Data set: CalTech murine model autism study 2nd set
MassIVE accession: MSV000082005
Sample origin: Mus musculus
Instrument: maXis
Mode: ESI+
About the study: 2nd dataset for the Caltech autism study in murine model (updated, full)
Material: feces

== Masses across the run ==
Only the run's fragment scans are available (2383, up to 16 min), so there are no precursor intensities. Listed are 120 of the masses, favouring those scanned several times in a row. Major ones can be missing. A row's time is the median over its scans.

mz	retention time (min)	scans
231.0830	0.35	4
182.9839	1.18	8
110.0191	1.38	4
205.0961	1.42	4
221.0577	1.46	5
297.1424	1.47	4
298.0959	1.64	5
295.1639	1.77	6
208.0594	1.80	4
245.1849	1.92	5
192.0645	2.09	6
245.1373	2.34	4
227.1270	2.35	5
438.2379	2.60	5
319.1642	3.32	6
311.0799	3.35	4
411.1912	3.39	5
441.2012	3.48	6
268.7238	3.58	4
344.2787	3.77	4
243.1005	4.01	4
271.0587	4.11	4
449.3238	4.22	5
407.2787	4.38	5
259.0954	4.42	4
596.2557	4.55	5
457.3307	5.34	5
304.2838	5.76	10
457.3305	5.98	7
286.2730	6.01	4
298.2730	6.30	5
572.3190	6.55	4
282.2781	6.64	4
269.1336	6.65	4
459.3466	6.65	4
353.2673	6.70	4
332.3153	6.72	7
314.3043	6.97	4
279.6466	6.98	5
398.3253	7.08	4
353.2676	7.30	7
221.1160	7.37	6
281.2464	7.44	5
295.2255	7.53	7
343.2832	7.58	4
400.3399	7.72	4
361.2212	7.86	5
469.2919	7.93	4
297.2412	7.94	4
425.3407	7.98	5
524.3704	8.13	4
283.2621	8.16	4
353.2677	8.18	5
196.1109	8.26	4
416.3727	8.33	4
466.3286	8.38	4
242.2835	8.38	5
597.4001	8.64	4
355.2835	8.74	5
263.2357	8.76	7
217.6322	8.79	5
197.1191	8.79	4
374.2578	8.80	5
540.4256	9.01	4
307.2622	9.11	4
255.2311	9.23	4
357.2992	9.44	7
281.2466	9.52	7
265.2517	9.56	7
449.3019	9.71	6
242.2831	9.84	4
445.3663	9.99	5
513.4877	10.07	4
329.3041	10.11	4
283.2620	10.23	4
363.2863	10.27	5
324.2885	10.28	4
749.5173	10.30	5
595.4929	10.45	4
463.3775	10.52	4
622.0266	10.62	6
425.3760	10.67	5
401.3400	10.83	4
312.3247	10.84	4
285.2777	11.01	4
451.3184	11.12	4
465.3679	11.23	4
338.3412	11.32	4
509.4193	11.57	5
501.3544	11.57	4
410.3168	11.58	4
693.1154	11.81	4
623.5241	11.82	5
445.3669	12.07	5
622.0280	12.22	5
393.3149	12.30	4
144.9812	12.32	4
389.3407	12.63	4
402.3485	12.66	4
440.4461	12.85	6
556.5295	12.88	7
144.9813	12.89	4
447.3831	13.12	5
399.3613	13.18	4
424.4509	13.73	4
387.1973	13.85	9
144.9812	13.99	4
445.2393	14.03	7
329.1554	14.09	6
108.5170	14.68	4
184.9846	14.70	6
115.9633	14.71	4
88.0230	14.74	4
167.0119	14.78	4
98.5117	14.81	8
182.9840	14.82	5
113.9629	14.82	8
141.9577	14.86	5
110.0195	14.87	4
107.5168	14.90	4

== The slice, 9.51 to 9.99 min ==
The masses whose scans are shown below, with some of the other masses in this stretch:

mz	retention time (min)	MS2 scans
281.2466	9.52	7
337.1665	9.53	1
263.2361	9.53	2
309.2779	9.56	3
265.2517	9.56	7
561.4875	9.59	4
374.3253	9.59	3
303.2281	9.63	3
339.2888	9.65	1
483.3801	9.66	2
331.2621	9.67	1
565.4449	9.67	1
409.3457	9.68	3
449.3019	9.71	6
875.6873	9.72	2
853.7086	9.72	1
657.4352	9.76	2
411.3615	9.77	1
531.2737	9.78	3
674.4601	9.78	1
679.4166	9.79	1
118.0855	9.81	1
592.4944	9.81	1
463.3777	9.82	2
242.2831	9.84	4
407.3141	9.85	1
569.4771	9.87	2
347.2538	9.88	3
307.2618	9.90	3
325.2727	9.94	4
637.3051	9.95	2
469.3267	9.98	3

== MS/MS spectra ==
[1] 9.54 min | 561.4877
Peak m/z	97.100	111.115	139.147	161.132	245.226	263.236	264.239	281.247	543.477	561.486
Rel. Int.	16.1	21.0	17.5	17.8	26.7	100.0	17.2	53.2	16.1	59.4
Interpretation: Ion formula C36H65O4+; adduct and structure open.
Fragment ions:
  97.100 C7H13+
  111.115 C8H15+
  139.147 C10H19+
  161.132 C12H17+
  245.226 C18H29+
  263.236 C18H31O+
  281.247 C18H33O2+
  543.477 C36H63O3+ (loss of H2O)
  561.486 C36H65O4+ (precursor)

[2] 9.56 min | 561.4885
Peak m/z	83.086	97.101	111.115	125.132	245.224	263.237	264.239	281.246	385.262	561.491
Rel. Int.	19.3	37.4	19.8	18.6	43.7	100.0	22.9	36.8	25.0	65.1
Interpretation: Small ions: 125.132 C9H17+, 97.101 C7H13+. Ranked ion formulas (unconfirmed): C36H65O4+, score 0.30.

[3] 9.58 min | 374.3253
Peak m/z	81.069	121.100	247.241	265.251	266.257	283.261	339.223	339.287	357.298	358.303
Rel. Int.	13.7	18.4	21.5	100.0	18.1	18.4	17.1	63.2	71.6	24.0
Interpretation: Lipid MG 18:1 (C21H40O4, [M+NH4]+); chains and positions are not fixed.
Fragment ions:
  81.069 C6H9+
  121.100 C9H13+
  247.241 C18H31+
  265.251 C18H33O+
  283.261 C18H35O2+ (loss of C3H9NO2)
  339.287 C21H39O3+ (loss of H2O + NH3)
  357.298 C21H41O4+ (loss of NH3)

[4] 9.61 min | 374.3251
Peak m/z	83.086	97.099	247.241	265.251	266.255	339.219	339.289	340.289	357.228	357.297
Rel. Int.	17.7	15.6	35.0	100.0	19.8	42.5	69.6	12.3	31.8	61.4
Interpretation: Tentative composition C21H44NO4+. This ion alone may not settle the call.
Fragment ions:
  83.086 C6H11+
  247.241 C18H31+
  265.251 C18H33O+
  339.289 C21H39O3+ (loss of H2O + NH3)
  357.297 C21H41O4+ (loss of NH3)

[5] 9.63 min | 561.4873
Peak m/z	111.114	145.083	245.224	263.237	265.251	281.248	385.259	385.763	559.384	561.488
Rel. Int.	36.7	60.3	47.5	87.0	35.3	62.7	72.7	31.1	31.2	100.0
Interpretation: Ion formula C36H65O4+; adduct and structure open. This scan alone may not settle the call.

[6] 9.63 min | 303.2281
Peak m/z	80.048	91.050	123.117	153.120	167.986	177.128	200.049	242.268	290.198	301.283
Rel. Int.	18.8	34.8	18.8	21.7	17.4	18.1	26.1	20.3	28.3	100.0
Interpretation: Small ions: 80.048 C5H6N+.

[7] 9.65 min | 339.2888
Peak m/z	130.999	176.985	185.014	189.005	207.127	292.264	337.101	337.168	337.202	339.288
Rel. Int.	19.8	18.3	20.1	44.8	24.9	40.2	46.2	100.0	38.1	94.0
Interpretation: Tentative composition C21H39O3+. May be an in-source fragment. Some main peaks are unassigned, so the spectrum may be mixed.

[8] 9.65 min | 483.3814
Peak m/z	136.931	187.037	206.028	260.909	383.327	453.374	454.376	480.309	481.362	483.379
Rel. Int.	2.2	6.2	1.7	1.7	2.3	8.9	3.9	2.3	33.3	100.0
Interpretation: Tentative composition C30H52NaO3+. This scan alone may not settle the call.

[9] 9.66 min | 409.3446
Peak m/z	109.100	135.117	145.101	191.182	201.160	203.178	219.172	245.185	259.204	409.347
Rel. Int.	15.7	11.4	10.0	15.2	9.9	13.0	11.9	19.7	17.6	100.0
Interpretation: Tentative composition C29H45O+. This scan alone may not settle the call.

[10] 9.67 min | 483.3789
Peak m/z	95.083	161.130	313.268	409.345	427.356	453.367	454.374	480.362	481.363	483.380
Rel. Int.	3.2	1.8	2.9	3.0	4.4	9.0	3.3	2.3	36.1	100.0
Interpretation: Tentative composition C30H52NaO3+. This scan alone may not settle the call.

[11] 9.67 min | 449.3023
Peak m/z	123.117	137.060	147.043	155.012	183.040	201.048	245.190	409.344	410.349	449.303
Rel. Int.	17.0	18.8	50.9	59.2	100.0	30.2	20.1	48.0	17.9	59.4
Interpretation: Small ions: 123.117 C9H15+.

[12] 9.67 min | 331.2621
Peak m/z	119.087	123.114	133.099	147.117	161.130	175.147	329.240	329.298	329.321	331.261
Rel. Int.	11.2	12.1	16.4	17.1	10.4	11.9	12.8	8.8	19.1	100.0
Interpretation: Ion formula C22H35O2+; adduct and structure open.

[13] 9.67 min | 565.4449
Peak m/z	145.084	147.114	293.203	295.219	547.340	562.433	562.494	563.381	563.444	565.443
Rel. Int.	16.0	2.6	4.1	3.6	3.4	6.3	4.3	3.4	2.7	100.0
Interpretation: Not annotated.

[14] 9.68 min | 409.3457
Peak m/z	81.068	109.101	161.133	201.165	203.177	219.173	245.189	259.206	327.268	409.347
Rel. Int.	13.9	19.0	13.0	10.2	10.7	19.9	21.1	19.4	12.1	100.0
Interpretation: Ion formula C29H45O+; adduct and structure open.
Fragment ions:
  109.101 C8H13+
  161.133 C12H17+
  203.177 C15H23+
  219.173 C15H23O+
  245.189 C17H25O+
  259.206 C18H27O+
  327.268 C23H35O+ (loss of C6H10)
  409.347 C29H45O+ (precursor)

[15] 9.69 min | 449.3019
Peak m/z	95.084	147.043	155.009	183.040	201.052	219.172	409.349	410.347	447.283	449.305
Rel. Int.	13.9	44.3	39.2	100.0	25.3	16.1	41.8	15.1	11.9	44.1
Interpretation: Small ions: 95.084 C7H11+.

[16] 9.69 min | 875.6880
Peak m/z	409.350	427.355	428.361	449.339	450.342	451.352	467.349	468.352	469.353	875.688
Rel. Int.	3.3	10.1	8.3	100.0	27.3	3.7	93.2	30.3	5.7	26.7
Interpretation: Tentative composition C58H92NaO4+. This ion alone may not settle the call.
Fragment ions:
  427.355 C29H47O2+
  875.688 C58H92NaO4+ (precursor)

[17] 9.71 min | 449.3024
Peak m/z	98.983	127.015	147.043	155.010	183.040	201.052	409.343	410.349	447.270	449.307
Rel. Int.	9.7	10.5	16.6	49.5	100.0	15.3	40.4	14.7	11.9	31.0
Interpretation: Unassigned.

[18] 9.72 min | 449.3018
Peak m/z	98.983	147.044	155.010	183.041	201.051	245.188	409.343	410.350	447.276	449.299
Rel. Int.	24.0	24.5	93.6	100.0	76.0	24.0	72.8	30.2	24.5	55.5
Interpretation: No annotation.

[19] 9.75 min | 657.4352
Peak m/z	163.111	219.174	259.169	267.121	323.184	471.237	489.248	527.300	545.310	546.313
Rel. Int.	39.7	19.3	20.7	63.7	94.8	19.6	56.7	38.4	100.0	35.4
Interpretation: Tentatively CC(C)(C)c1cc(CCC(=O)OCC(CO)(CO)COC(=O)CCc2cc(C(C)(C)C)c(O)c(C(C)(C)C)c2)cc(C(C)(C)C)c1O or a related isomer (C39H60O8, [M+H]+). Class: Benzene and substituted derivatives.
Structure candidates for C39H60O8 [M+H]+, most likely first:
  36% CC(C)(C)c1cc(CCC(=O)OCC(CO)(CO)COC(=O)CCc2cc(C(C)(C)C)c(O)c(C(C)(C)C)c2)cc(C(C)(C)C)c1O
  4% CC(C)(C)c1cc(CCC(=O)OCC(C)(COC(=O)CCc2cc(C(C)(C)C)c(O)c(C(C)(C)C)c2)C(O)O)cc(C(C)(C)C)c1O
  60% something else
Fragment ions:
  163.111 C11H15O+
  219.174 C15H23O+
  259.169 C17H23O2+
  267.121 C14H19O5+
  323.184 C18H27O5+
  471.237 C27H35O7+
  489.248 C27H37O8+
  527.300 C31H43O7+
  545.310 C31H45O8+

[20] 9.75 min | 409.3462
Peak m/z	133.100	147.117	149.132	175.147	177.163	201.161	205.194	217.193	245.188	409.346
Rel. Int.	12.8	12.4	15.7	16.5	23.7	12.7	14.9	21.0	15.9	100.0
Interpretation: Tentative composition C29H45O+. This scan alone may not settle the call.
Fragment ions:
  133.100 C10H13+
  147.117 C11H15+
  149.132 C11H17+
  175.147 C13H19+
  177.163 C13H21+
  205.194 C15H25+
  217.193 C16H25+
  245.188 C17H25O+
  409.346 C29H45O+ (precursor)

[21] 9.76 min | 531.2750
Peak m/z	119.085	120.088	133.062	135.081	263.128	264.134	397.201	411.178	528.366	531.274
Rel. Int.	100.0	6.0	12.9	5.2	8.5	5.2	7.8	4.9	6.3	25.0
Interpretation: Small ions: 135.081 C9H11O+, 119.085 C9H11+.

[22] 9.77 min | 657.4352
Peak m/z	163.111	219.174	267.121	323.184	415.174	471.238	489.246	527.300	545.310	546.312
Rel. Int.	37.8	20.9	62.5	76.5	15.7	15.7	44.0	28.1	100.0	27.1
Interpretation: Tentatively CC(C)(C)c1cc(CCC(=O)OCC(CO)(CO)COC(=O)CCc2cc(C(C)(C)C)c(O)c(C(C)(C)C)c2)cc(C(C)(C)C)c1O or a related isomer (C39H60O8, [M+H]+).
Structure candidates for C39H60O8 [M+H]+, most likely first:
  36% CC(C)(C)c1cc(CCC(=O)OCC(CO)(CO)COC(=O)CCc2cc(C(C)(C)C)c(O)c(C(C)(C)C)c2)cc(C(C)(C)C)c1O
  4% CC(C)(C)c1cc(CCC(=O)OCC(C)(COC(=O)CCc2cc(C(C)(C)C)c(O)c(C(C)(C)C)c2)C(O)O)cc(C(C)(C)C)c1O
  60% something else
Fragment ions:
  163.111 C11H15O+
  219.174 C15H23O+
  267.121 C14H19O5+
  323.184 C18H27O5+
  415.174 C23H27O7+
  471.238 C27H35O7+
  489.246 C27H37O8+
  527.300 C31H43O7+
  545.310 C31H45O8+

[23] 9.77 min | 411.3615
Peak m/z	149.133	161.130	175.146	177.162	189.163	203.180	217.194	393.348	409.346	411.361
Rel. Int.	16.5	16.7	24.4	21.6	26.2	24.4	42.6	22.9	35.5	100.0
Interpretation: Ion formula C29H47O+; adduct and structure open.
Fragment ions:
  175.146 C13H19+
  177.162 C13H21+
  189.163 C14H21+
  203.180 C15H23+
  217.194 C16H25+
  393.348 C29H45+ (loss of H2O)
  411.361 C29H47O+ (precursor)

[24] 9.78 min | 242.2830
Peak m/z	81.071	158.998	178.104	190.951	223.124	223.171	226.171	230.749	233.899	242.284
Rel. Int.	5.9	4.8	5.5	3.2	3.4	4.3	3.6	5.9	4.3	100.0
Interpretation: Tentative composition C16H36N+.

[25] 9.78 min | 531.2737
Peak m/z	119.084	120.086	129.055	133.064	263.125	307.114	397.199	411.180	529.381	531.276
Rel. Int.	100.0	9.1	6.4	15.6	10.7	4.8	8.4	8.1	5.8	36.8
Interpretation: Small ions: 129.055 C6H9O3+. Ranked ion formulas (unconfirmed): C33H39O6+, score 0.33; C28H44NaO6S+, score 0.08.

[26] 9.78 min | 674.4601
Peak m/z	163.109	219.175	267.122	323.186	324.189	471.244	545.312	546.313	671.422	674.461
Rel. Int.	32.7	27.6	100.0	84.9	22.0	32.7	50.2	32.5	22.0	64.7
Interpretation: Elutes with scan 19, and the two masses fit one molecule, C39H60O8, as [M+H]+ there and [M+NH4]+ here. So this ion is probably C39H64NO8+.
Fragment ions:
  219.175 C15H23O+
  267.122 C14H19O5+
  323.186 C18H27O5+
  545.312 C31H45O8+
  546.313 C31H46O8+•
  674.461 C39H64NO8+ (precursor)

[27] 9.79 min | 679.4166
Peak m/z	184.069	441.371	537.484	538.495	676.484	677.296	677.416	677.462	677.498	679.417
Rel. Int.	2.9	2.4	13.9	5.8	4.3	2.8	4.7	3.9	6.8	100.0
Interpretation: Appears at about the same time as scan 19, and the two masses fit one molecule, C39H60O8, as [M+H]+ there and [M+Na]+ here. So this ion is probably C39H60NaO8+.

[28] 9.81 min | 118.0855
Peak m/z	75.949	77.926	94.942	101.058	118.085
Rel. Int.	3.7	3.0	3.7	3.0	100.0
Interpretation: Ion formula C5H12NO2+; adduct and structure open.

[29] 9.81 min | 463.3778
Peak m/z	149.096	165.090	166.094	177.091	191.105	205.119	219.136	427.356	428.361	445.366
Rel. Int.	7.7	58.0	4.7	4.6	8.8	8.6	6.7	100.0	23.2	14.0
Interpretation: Ion formula C29H51O4+; adduct and structure open. Class: Prenol lipids.
Fragment ions:
  149.096 C10H13O+
  165.090 C10H13O2+
  177.091 C11H13O2+
  191.105 C12H15O2+
  219.136 C14H19O2+
  427.356 C29H47O2+ (loss of 2 H2O)
  445.366 C29H49O3+ (loss of H2O)

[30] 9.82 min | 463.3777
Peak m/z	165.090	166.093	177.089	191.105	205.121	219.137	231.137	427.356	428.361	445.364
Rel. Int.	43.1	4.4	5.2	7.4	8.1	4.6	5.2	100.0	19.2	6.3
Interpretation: Tentatively Cc1c(C)c2c(c(C)c1O)CCC(C)(CCCC(C)CCCC(C)(O)CCCC(C)(C)O)O2 or a related isomer (C29H50O4, [M+H]+). Class: Prenol lipids.
Structure candidates for C29H50O4 [M+H]+, most likely first:
  37% Cc1c(C)c2c(c(C)c1O)CCC(C)(CCCC(C)CCCC(C)(O)CCCC(C)(C)O)O2
  10% CC1=C(C)C(=O)C(CCC(C)(O)CCCC(C)CCCC(C)CCCC(C)(C)O)=C(C)C1=O
  9% Cc1c(C)c2c(c(C)c1O)CCC(C)(CCCC(C)CC(O)CC(C)CCCC(C)(C)O)O2
  4% Cc1c(C)c2c(c(C)c1O)CC(O)C(C)(CCCC(C)CCCC(C)CCCC(C)CO)O2 (in silico)
  40% something else
Fragment ions:
  165.090 C10H13O2+
  177.089 C11H13O2+
  191.105 C12H15O2+
  205.121 C13H17O2+
  219.137 C14H19O2+
  231.137 C15H19O2+
  427.356 C29H47O2+ (loss of 2 H2O)
  445.364 C29H49O3+ (loss of H2O)

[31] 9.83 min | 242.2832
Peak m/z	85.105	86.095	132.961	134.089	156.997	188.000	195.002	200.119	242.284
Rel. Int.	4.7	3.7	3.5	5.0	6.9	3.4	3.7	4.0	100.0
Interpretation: Tentative composition C16H36N+.

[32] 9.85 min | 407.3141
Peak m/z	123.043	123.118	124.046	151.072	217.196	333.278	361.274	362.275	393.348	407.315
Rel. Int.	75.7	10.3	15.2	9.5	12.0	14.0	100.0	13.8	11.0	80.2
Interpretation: Tentative composition C25H43O4+.
Fragment ions:
  123.043 C7H7O2+
  333.278 C22H37O2+ (loss of C3H6O2)
  361.274 C23H37O3+ (loss of C2H6O)
  407.315 C25H43O4+ (precursor)

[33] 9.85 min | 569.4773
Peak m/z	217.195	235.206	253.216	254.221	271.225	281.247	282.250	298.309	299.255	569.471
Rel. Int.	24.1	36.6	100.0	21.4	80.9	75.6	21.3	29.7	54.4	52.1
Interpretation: Tentative composition C34H65O6+.
Fragment ions:
  217.195 C16H25+
  235.206 C16H27O+
  253.216 C16H29O2+
  271.225 C16H31O3+
  281.247 C18H33O2+
  299.255 C18H35O3+
  569.471 C34H65O6+ (precursor)

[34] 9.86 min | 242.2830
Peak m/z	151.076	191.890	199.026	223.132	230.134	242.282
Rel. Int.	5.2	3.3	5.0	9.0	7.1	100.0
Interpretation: Ion formula C16H36N+; adduct and structure open.

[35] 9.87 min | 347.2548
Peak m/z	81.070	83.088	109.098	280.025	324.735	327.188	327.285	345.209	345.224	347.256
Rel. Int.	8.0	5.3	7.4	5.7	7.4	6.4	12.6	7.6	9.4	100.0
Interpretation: Tentative composition C20H36NaO3+. This ion alone may not settle the call.

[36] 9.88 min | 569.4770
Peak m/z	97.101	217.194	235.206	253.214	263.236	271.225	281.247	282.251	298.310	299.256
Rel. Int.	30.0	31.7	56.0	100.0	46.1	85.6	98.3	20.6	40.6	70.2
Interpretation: Tentative composition C34H65O6+.
Fragment ions:
  97.101 C7H13+
  217.194 C16H25+
  235.206 C16H27O+
  253.214 C16H29O2+
  263.236 C18H31O+
  271.225 C16H31O3+
  281.247 C18H33O2+
  299.256 C18H35O3+

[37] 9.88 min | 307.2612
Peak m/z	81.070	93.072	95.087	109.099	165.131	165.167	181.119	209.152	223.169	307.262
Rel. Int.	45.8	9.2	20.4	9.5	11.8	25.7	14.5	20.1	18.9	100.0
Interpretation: Tentative composition C20H35O2+.

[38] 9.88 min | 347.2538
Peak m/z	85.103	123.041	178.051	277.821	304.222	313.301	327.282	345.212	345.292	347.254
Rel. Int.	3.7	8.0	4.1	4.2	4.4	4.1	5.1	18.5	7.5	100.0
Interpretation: Tentative composition C20H36NaO3+. This ion alone may not settle the call.

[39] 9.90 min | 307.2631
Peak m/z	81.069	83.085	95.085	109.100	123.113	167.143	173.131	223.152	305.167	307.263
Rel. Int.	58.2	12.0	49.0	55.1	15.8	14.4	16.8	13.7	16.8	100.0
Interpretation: Ion formula C20H35O2+; adduct and structure open.

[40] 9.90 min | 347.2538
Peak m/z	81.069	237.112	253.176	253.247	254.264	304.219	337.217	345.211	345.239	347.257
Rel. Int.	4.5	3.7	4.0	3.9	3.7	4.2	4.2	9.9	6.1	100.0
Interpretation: Small ions: 81.069 C6H9+.

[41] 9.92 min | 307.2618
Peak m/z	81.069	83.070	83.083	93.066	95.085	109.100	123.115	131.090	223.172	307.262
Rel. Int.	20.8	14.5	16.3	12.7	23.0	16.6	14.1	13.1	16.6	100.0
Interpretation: Ion formula C20H35O2+; adduct and structure open.

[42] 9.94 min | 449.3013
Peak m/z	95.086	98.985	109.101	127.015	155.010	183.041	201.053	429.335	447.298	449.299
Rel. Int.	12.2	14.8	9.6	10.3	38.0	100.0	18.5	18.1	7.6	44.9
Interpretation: Tentative composition C23H46O6P+.
Fragment ions:
  98.985 H4O4P+
  109.101 C8H13+
  127.015 C2H8O4P+
  155.010 C3H8O5P+
  183.041 C5H12O5P+
  449.299 C23H46O6P+ (precursor)

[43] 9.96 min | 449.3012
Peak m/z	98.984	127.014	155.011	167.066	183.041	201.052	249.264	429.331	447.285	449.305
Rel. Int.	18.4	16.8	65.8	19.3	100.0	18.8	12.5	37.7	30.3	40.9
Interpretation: Tentative composition C23H46O6P+.

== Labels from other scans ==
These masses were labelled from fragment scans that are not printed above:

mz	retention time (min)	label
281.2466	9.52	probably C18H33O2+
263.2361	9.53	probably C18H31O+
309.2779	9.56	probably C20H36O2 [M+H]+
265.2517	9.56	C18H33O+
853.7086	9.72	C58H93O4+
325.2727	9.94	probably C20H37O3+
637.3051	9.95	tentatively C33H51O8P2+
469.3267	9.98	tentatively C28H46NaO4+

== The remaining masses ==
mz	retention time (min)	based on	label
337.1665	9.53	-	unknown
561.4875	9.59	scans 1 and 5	C36H65O4+
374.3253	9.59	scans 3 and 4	MG 18:1, C21H40O4 [M+NH4]+
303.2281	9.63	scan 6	unknown
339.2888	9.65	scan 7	tentatively C21H39O3+ (the spectrum may be mixed)
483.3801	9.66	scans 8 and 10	tentatively C30H52NaO3+
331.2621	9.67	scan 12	probably C22H35O2+
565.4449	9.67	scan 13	unknown
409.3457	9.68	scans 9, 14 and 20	tentatively C29H45O+
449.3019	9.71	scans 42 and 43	tentatively C23H46O6P+
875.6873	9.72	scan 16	tentatively C58H92NaO4+
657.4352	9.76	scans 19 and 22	tentatively CC(C)(C)c1cc(CCC(=O)OCC(CO)(CO)COC(=O)CCc2cc(C(C)(C)C)c(O)c(C(C)(C)C)c2)cc(C(C)(C)C)c1O or an isomer, C39H60O8 [M+H]+, usually a lab contaminant
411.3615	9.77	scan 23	C29H47O+
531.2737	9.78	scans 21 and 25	unknown
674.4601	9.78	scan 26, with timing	probably [M+NH4]+ of the molecule that gives 657.4352 (C39H60O8), usually a lab contaminant
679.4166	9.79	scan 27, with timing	probably [M+Na]+ of the molecule that gives 657.4352 (C39H60O8), usually a lab contaminant
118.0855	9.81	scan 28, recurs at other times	probably C5H12NO2+ (perhaps background, or a peak's tail)
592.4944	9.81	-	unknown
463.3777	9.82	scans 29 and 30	tentatively Cc1c(C)c2c(c(C)c1O)CCC(C)(CCCC(C)CCCC(C)(O)CCCC(C)(C)O)O2 or an isomer, C29H50O4 [M+H]+
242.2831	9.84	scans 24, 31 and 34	tentatively C16H36N+
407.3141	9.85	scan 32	tentatively C25H43O4+
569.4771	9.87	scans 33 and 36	tentatively C34H65O6+
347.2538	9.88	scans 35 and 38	tentatively C20H36NaO3+
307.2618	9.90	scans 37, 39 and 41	tentatively C20H35O2+

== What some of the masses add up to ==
- At 9.76 min, 3 masses probably come from one molecule, tentatively CC(C)(C)c1cc(CCC(=O)OCC(CO)(CO)COC(=O)CCc2cc(C(C)(C)C)c(O)c(C(C)(C)C)c2)cc(C(C)(C)C)c1O or an isomer (C39H60O8), usually a lab contaminant: 657.4352 [M+H]+, 679.4166 [M+Na]+ and 674.4601 [M+NH4]+.